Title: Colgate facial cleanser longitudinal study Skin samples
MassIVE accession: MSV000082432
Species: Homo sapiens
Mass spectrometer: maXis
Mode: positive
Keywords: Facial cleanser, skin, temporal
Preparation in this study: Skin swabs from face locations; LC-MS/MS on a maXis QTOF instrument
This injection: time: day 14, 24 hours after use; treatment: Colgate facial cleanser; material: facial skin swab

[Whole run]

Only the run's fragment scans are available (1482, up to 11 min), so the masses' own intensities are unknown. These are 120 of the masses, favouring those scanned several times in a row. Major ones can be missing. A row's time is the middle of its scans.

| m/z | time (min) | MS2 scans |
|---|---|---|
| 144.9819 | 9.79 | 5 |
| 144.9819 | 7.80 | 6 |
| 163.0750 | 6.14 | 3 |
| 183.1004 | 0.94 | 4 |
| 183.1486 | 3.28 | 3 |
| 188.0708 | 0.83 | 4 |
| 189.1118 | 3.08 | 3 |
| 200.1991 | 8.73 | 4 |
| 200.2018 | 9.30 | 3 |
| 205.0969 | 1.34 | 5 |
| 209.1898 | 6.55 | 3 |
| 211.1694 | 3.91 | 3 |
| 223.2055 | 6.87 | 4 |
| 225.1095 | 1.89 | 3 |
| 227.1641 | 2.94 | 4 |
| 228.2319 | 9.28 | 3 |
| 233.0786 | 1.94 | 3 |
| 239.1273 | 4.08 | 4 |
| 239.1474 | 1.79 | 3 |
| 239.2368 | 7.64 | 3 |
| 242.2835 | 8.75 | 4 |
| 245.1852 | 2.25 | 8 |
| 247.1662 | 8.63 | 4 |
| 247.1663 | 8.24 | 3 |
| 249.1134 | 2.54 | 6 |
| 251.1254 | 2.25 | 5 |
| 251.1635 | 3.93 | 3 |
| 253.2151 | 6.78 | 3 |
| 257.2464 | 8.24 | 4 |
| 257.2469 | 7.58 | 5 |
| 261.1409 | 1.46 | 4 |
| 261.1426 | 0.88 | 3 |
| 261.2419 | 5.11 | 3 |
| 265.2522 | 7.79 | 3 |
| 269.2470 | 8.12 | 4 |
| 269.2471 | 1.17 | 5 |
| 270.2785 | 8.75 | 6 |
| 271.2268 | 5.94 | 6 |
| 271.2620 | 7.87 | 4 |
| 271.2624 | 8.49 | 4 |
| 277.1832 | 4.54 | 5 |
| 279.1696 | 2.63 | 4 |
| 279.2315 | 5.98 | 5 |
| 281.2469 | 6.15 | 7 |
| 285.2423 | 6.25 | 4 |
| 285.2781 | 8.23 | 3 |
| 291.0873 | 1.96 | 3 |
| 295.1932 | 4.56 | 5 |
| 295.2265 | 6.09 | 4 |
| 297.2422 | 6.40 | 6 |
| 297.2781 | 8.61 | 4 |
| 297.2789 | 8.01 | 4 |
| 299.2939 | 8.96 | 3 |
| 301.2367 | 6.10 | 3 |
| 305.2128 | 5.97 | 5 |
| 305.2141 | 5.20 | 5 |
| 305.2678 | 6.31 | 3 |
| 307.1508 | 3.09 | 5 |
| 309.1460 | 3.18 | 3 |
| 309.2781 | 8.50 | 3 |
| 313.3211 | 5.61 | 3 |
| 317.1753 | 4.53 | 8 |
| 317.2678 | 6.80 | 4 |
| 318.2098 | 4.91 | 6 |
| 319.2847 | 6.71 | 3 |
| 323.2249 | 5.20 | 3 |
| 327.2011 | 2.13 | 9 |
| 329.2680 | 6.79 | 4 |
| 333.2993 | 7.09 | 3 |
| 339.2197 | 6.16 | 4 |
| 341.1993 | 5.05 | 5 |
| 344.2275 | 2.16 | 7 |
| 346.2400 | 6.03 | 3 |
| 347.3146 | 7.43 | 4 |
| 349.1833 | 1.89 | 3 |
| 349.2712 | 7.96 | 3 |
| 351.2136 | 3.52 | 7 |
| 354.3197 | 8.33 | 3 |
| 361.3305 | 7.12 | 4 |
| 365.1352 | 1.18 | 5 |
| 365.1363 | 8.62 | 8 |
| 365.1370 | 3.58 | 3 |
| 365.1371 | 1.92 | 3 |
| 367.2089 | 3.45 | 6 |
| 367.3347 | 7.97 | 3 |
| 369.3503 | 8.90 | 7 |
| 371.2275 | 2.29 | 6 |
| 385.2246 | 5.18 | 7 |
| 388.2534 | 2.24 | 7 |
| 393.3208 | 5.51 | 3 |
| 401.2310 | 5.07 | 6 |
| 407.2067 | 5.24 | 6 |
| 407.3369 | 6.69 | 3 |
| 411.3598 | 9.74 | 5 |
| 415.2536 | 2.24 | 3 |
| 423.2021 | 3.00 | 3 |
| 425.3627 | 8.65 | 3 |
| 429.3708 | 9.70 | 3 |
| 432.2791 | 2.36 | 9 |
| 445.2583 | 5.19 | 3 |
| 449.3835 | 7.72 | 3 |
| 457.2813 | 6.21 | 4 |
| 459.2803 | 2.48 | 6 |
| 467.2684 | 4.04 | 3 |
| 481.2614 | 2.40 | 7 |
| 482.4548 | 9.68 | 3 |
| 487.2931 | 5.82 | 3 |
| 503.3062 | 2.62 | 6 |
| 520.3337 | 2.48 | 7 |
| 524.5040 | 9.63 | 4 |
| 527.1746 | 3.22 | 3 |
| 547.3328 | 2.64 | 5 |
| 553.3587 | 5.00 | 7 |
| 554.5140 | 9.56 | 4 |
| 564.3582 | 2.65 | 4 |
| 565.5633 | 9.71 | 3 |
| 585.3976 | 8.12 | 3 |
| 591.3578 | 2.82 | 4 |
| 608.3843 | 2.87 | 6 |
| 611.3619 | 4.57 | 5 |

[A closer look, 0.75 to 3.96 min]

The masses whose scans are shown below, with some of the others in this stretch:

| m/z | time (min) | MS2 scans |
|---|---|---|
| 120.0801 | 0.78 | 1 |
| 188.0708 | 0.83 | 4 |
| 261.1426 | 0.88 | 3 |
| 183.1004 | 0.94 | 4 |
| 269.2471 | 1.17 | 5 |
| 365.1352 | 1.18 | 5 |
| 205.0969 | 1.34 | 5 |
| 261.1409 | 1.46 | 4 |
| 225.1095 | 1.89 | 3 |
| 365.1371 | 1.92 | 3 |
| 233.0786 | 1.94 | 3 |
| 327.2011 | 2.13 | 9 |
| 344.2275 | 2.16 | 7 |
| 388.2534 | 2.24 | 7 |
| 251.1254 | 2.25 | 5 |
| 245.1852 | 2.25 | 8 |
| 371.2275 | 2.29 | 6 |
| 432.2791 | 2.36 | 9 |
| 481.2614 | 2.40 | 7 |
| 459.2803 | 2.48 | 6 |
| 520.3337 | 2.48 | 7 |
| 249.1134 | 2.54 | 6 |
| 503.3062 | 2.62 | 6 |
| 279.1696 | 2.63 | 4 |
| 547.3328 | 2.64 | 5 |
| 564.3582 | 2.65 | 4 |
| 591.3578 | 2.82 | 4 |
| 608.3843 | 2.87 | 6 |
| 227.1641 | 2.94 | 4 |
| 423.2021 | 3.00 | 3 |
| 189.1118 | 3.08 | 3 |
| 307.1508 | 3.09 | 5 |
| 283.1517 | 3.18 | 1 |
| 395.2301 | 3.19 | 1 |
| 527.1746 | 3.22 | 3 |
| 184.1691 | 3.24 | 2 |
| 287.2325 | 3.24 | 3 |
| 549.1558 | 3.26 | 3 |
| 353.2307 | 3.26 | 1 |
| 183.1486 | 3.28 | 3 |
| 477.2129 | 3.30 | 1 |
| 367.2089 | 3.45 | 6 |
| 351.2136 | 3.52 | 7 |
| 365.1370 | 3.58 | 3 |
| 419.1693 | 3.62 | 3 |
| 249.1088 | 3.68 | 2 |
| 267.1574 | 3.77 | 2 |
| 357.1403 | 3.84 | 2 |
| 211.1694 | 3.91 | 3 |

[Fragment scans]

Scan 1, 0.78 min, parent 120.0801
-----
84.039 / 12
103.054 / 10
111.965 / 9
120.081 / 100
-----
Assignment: Ion formula probably C8H10N+.

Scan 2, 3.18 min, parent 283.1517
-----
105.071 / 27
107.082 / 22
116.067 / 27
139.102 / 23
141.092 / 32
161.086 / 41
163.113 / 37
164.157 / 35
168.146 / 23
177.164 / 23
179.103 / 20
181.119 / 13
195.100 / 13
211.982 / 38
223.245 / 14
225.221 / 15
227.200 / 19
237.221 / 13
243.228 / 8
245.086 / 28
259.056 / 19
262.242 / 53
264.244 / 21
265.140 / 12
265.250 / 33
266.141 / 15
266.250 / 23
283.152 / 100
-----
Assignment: Ion formula C15H23O5+; adduct and structure open. A better scan would help confirm this. Much of the strong signal is not assigned to this ion.

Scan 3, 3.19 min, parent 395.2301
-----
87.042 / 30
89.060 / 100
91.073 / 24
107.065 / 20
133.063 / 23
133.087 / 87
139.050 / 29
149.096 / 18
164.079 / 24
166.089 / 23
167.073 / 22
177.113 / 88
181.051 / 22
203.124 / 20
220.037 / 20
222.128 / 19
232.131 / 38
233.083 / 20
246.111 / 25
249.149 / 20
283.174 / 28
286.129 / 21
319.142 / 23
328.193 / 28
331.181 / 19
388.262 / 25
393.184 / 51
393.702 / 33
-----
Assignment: Ion formula probably C18H35O9+. A better scan would help confirm this.

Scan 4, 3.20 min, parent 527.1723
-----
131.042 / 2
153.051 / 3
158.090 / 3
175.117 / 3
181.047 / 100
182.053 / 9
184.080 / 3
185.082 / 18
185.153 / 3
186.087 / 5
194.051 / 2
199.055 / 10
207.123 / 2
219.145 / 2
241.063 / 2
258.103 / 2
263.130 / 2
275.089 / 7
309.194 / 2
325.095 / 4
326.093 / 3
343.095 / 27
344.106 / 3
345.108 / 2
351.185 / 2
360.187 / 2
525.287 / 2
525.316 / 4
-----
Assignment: Ion formula C24H31O13+; adduct and structure open. A better scan would help confirm this. Much of the strong signal is not assigned to this ion.

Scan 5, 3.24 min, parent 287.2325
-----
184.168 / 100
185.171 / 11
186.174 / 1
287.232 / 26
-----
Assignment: [M+H]+ of C15H30N2O3, probably carboxymethyl-dimethyl-[3-(octanoylamino)propyl]azanium, CCCCCCCC(=O)NCCC[N+](C)(C)CC(=O)[O-].
Candidates for C15H30N2O3 [M+H]+, with the chance of each: carboxymethyl-dimethyl-[3-(octanoylamino)propyl]azanium, CCCCCCCC(=O)NCCC[N+](C)(C)CC(=O)[O-], p=0.78; something else, p=0.22
Annotated peaks: 287.232 = C15H31N2O3+ (precursor); 184.168 = C11H22NO+ from *CCCNC(=O)CCCCCCC

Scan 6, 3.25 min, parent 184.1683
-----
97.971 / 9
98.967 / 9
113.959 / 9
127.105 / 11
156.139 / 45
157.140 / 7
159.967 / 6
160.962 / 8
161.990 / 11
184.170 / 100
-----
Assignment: Ion formula C11H22NO+; adduct and structure open. A better scan would help confirm this.

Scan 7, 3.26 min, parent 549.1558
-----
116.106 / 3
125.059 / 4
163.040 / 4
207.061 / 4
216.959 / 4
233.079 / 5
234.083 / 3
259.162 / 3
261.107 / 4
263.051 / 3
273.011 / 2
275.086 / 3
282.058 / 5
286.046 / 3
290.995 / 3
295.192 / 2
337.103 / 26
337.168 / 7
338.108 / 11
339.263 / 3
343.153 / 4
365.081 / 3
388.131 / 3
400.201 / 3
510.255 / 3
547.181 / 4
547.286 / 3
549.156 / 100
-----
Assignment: Ion formula probably C24H30NaO13+.
Annotated peaks: 549.156 = C24H30NaO13+ (precursor); 365.081 = C15H18NaO9+; 337.103 = C18H18NaO5+; 295.192 = C17H27O4+; 290.995 = C7H8NaO11+; 263.051 = C11H12NaO6+; 207.061 = C9H12NaO4+; 125.059 = C7H9O2+

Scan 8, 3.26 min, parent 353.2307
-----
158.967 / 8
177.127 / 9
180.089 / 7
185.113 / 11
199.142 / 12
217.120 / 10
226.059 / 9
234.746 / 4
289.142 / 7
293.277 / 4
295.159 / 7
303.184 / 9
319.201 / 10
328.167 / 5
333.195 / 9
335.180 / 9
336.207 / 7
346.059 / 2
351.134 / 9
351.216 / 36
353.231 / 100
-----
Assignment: Ion formula probably C20H33O5+. A better scan would help confirm this.

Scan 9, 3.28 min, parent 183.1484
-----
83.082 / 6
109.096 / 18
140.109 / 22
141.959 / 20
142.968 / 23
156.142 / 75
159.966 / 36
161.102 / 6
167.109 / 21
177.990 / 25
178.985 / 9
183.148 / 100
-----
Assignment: Ion formula C10H19N2O+; adduct and structure open. A better scan would help confirm this. Much of the strong signal is not assigned to this ion.

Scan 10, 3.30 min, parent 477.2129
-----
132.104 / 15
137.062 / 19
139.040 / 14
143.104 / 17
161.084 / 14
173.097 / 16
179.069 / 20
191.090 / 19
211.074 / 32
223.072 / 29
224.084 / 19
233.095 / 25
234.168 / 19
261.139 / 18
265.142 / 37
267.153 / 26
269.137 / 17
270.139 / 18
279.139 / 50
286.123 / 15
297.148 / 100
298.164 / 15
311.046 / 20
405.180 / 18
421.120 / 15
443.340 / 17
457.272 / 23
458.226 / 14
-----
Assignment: Ion formula C25H33O9+; adduct and structure open. A better scan would help confirm this.

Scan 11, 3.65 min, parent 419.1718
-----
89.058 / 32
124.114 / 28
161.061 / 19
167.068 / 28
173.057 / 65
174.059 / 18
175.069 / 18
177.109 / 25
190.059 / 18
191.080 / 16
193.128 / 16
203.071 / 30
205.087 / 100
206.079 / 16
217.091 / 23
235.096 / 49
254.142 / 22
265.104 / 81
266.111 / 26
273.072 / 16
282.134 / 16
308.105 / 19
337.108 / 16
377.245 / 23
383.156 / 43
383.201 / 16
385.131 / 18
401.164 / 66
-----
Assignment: Ion formula C22H27O8+; adduct and structure open. A better scan would help confirm this. Much of the strong signal is not assigned to this ion.

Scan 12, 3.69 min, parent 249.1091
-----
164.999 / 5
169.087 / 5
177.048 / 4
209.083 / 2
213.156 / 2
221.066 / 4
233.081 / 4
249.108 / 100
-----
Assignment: Ion formula probably C12H18NaO4+. A better scan would help confirm this.

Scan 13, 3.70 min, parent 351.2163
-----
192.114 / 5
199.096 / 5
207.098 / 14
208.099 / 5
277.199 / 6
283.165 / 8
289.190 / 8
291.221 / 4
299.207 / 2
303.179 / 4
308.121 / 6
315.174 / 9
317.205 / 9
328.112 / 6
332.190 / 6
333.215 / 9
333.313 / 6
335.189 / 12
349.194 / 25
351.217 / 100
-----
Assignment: Ion formula probably C20H31O5+. A better scan would help confirm this.

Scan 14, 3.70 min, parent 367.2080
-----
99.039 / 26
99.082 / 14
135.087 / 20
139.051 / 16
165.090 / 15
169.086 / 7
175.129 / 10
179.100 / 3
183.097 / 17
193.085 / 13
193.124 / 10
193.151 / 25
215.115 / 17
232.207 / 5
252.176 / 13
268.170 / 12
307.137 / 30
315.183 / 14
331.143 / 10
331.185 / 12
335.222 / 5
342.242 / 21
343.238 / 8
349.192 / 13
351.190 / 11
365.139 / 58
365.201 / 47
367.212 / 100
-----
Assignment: Ion formula probably C20H31O6+. A better scan would help confirm this. Much of the strong signal is not assigned to this ion.

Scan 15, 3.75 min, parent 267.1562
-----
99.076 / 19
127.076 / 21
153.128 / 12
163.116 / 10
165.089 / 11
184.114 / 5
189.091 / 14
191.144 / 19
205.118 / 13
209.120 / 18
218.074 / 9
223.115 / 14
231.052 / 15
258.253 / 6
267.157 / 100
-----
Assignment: Ion formula probably C15H23O4+. A better scan would help confirm this.

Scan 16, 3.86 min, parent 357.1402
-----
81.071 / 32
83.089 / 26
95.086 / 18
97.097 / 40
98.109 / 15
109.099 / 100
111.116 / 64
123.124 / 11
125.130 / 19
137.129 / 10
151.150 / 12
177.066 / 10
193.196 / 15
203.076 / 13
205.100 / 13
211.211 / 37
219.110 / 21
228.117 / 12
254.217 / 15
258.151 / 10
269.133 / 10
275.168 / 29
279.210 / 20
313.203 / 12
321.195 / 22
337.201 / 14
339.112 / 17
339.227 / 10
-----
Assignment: Ion formula probably C14H29O6S2+. Much of the strong signal is not assigned to this ion.

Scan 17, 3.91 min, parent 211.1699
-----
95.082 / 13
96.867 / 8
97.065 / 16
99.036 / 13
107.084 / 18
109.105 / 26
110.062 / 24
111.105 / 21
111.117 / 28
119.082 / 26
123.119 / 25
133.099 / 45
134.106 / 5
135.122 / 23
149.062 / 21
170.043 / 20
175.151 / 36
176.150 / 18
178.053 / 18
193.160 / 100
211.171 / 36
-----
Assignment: Ion formula probably C13H23O2+. Much of the strong signal is not assigned to this ion.

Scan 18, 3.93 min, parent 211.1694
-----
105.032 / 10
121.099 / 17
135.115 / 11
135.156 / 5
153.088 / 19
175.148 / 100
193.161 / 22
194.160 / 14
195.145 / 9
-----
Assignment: Ion C13H23O2+, likely [M+H]+ of C13H22O2; structure open.
Candidates for C13H22O2 [M+H]+, with the chance of each: 2,6,6,10-tetramethyl-1-oxaspiro[4.5]decan-9-one, CC1CCC2(O1)C(C)C(=O)CCC2(C)C, p=0.11; 2,6,6,10-tetramethyl-1-oxaspiro[4.5]dec-9-en-7-ol, CC1=CCC(O)C(C)(C)C12CCC(C)O2, p=0.05; something else, p=0.84
Annotated peaks: 175.148 = C13H19+ (2 H2O lost); 135.115 = C10H15+ (C3H8O2 lost)

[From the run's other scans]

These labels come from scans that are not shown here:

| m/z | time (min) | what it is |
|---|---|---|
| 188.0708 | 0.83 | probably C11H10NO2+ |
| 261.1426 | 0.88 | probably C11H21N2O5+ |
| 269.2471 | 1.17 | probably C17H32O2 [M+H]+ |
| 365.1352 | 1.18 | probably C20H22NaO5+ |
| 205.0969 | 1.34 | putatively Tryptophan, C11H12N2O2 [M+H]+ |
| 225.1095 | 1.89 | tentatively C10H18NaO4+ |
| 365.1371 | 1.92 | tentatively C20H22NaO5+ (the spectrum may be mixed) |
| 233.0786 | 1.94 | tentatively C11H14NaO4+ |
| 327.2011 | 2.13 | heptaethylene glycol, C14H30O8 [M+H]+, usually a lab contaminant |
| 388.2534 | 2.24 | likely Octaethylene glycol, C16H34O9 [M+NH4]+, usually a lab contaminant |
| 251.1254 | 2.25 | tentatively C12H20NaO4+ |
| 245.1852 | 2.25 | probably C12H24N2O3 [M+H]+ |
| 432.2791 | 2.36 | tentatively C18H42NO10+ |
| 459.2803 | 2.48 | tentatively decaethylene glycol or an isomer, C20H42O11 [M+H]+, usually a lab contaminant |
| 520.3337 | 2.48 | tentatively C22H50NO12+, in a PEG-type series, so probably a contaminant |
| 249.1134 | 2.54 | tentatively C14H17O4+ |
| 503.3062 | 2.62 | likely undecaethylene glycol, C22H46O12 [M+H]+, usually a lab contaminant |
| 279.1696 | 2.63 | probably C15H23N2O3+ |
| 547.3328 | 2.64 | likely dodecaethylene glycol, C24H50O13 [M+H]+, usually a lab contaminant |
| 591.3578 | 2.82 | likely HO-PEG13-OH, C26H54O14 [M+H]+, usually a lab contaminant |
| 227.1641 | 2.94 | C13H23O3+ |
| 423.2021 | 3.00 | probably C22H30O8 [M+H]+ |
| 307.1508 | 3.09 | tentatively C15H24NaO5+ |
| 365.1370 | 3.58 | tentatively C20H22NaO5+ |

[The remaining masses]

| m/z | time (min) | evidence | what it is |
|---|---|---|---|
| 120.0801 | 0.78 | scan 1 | tentatively C8H10N+ |
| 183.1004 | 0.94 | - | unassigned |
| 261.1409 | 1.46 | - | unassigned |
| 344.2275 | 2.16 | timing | probably [M+NH4]+ of the molecule that gives 327.2011 (heptaethylene glycol), usually a lab contaminant |
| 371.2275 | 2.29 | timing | probably [M+H]+ of the molecule that gives 388.2534 (likely Octaethylene glycol), usually a lab contaminant |
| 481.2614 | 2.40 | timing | probably [M+Na]+ of the molecule that gives 459.2803 (tentatively decaethylene glycol or an isomer), usually a lab contaminant |
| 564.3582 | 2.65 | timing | probably [M+NH4]+ of the molecule that gives 547.3328 (likely dodecaethylene glycol), usually a lab contaminant |
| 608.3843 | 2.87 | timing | probably [M+NH4]+ of the molecule that gives 591.3578 (likely HO-PEG13-OH), usually a lab contaminant |
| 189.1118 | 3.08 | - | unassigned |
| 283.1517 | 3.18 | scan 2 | probably C15H23O5+ (the spectrum may be mixed) |
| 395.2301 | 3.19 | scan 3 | tentatively C18H35O9+ |
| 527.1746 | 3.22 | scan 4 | probably C24H31O13+ (the spectrum may be mixed) |
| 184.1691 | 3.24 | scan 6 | probably C11H22NO+ |
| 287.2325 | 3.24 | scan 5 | likely carboxymethyl-dimethyl-[3-(octanoylamino)propyl]azanium, C15H30N2O3 [M+H]+, usually a lab contaminant |
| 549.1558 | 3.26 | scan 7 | tentatively C24H30NaO13+ |
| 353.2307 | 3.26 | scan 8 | tentatively C20H33O5+ |
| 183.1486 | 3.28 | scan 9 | probably C10H19N2O+ (the spectrum may be mixed) |
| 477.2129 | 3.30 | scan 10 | probably C25H33O9+ |
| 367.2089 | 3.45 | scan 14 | tentatively C20H31O6+ (the spectrum may be mixed) |
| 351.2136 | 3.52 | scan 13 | tentatively C20H31O5+ |
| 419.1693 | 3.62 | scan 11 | probably C22H27O8+ (the spectrum may be mixed) |
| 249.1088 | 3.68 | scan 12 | tentatively C12H18NaO4+ |
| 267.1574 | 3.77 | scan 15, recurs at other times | tentatively C15H23O4+ (perhaps background, or a peak's tail) |
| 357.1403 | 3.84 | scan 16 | tentatively C14H29O6S2+ (the spectrum may be mixed) |
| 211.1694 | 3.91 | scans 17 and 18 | probably C13H22O2 [M+H]+ |

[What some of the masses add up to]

- At 2.13 min, 2 masses probably come from one molecule, heptaethylene glycol (C14H30O8), usually a lab contaminant: 327.2011 [M+H]+ and 344.2275 [M+NH4]+.
- At 2.24 min, 2 masses probably come from one molecule, likely Octaethylene glycol (C16H34O9), usually a lab contaminant: 388.2534 [M+NH4]+ and 371.2275 [M+H]+.
- At 2.48 min, 2 masses probably come from one molecule, tentatively decaethylene glycol or an isomer (C20H42O11), usually a lab contaminant: 459.2803 [M+H]+ and 481.2614 [M+Na]+.
- At 2.64 min, 2 masses probably come from one molecule, likely dodecaethylene glycol (C24H50O13), usually a lab contaminant: 547.3328 [M+H]+ and 564.3582 [M+NH4]+.
- At 2.82 min, 2 masses probably come from one molecule, likely HO-PEG13-OH (C26H54O14), usually a lab contaminant: 591.3578 [M+H]+ and 608.3843 [M+NH4]+.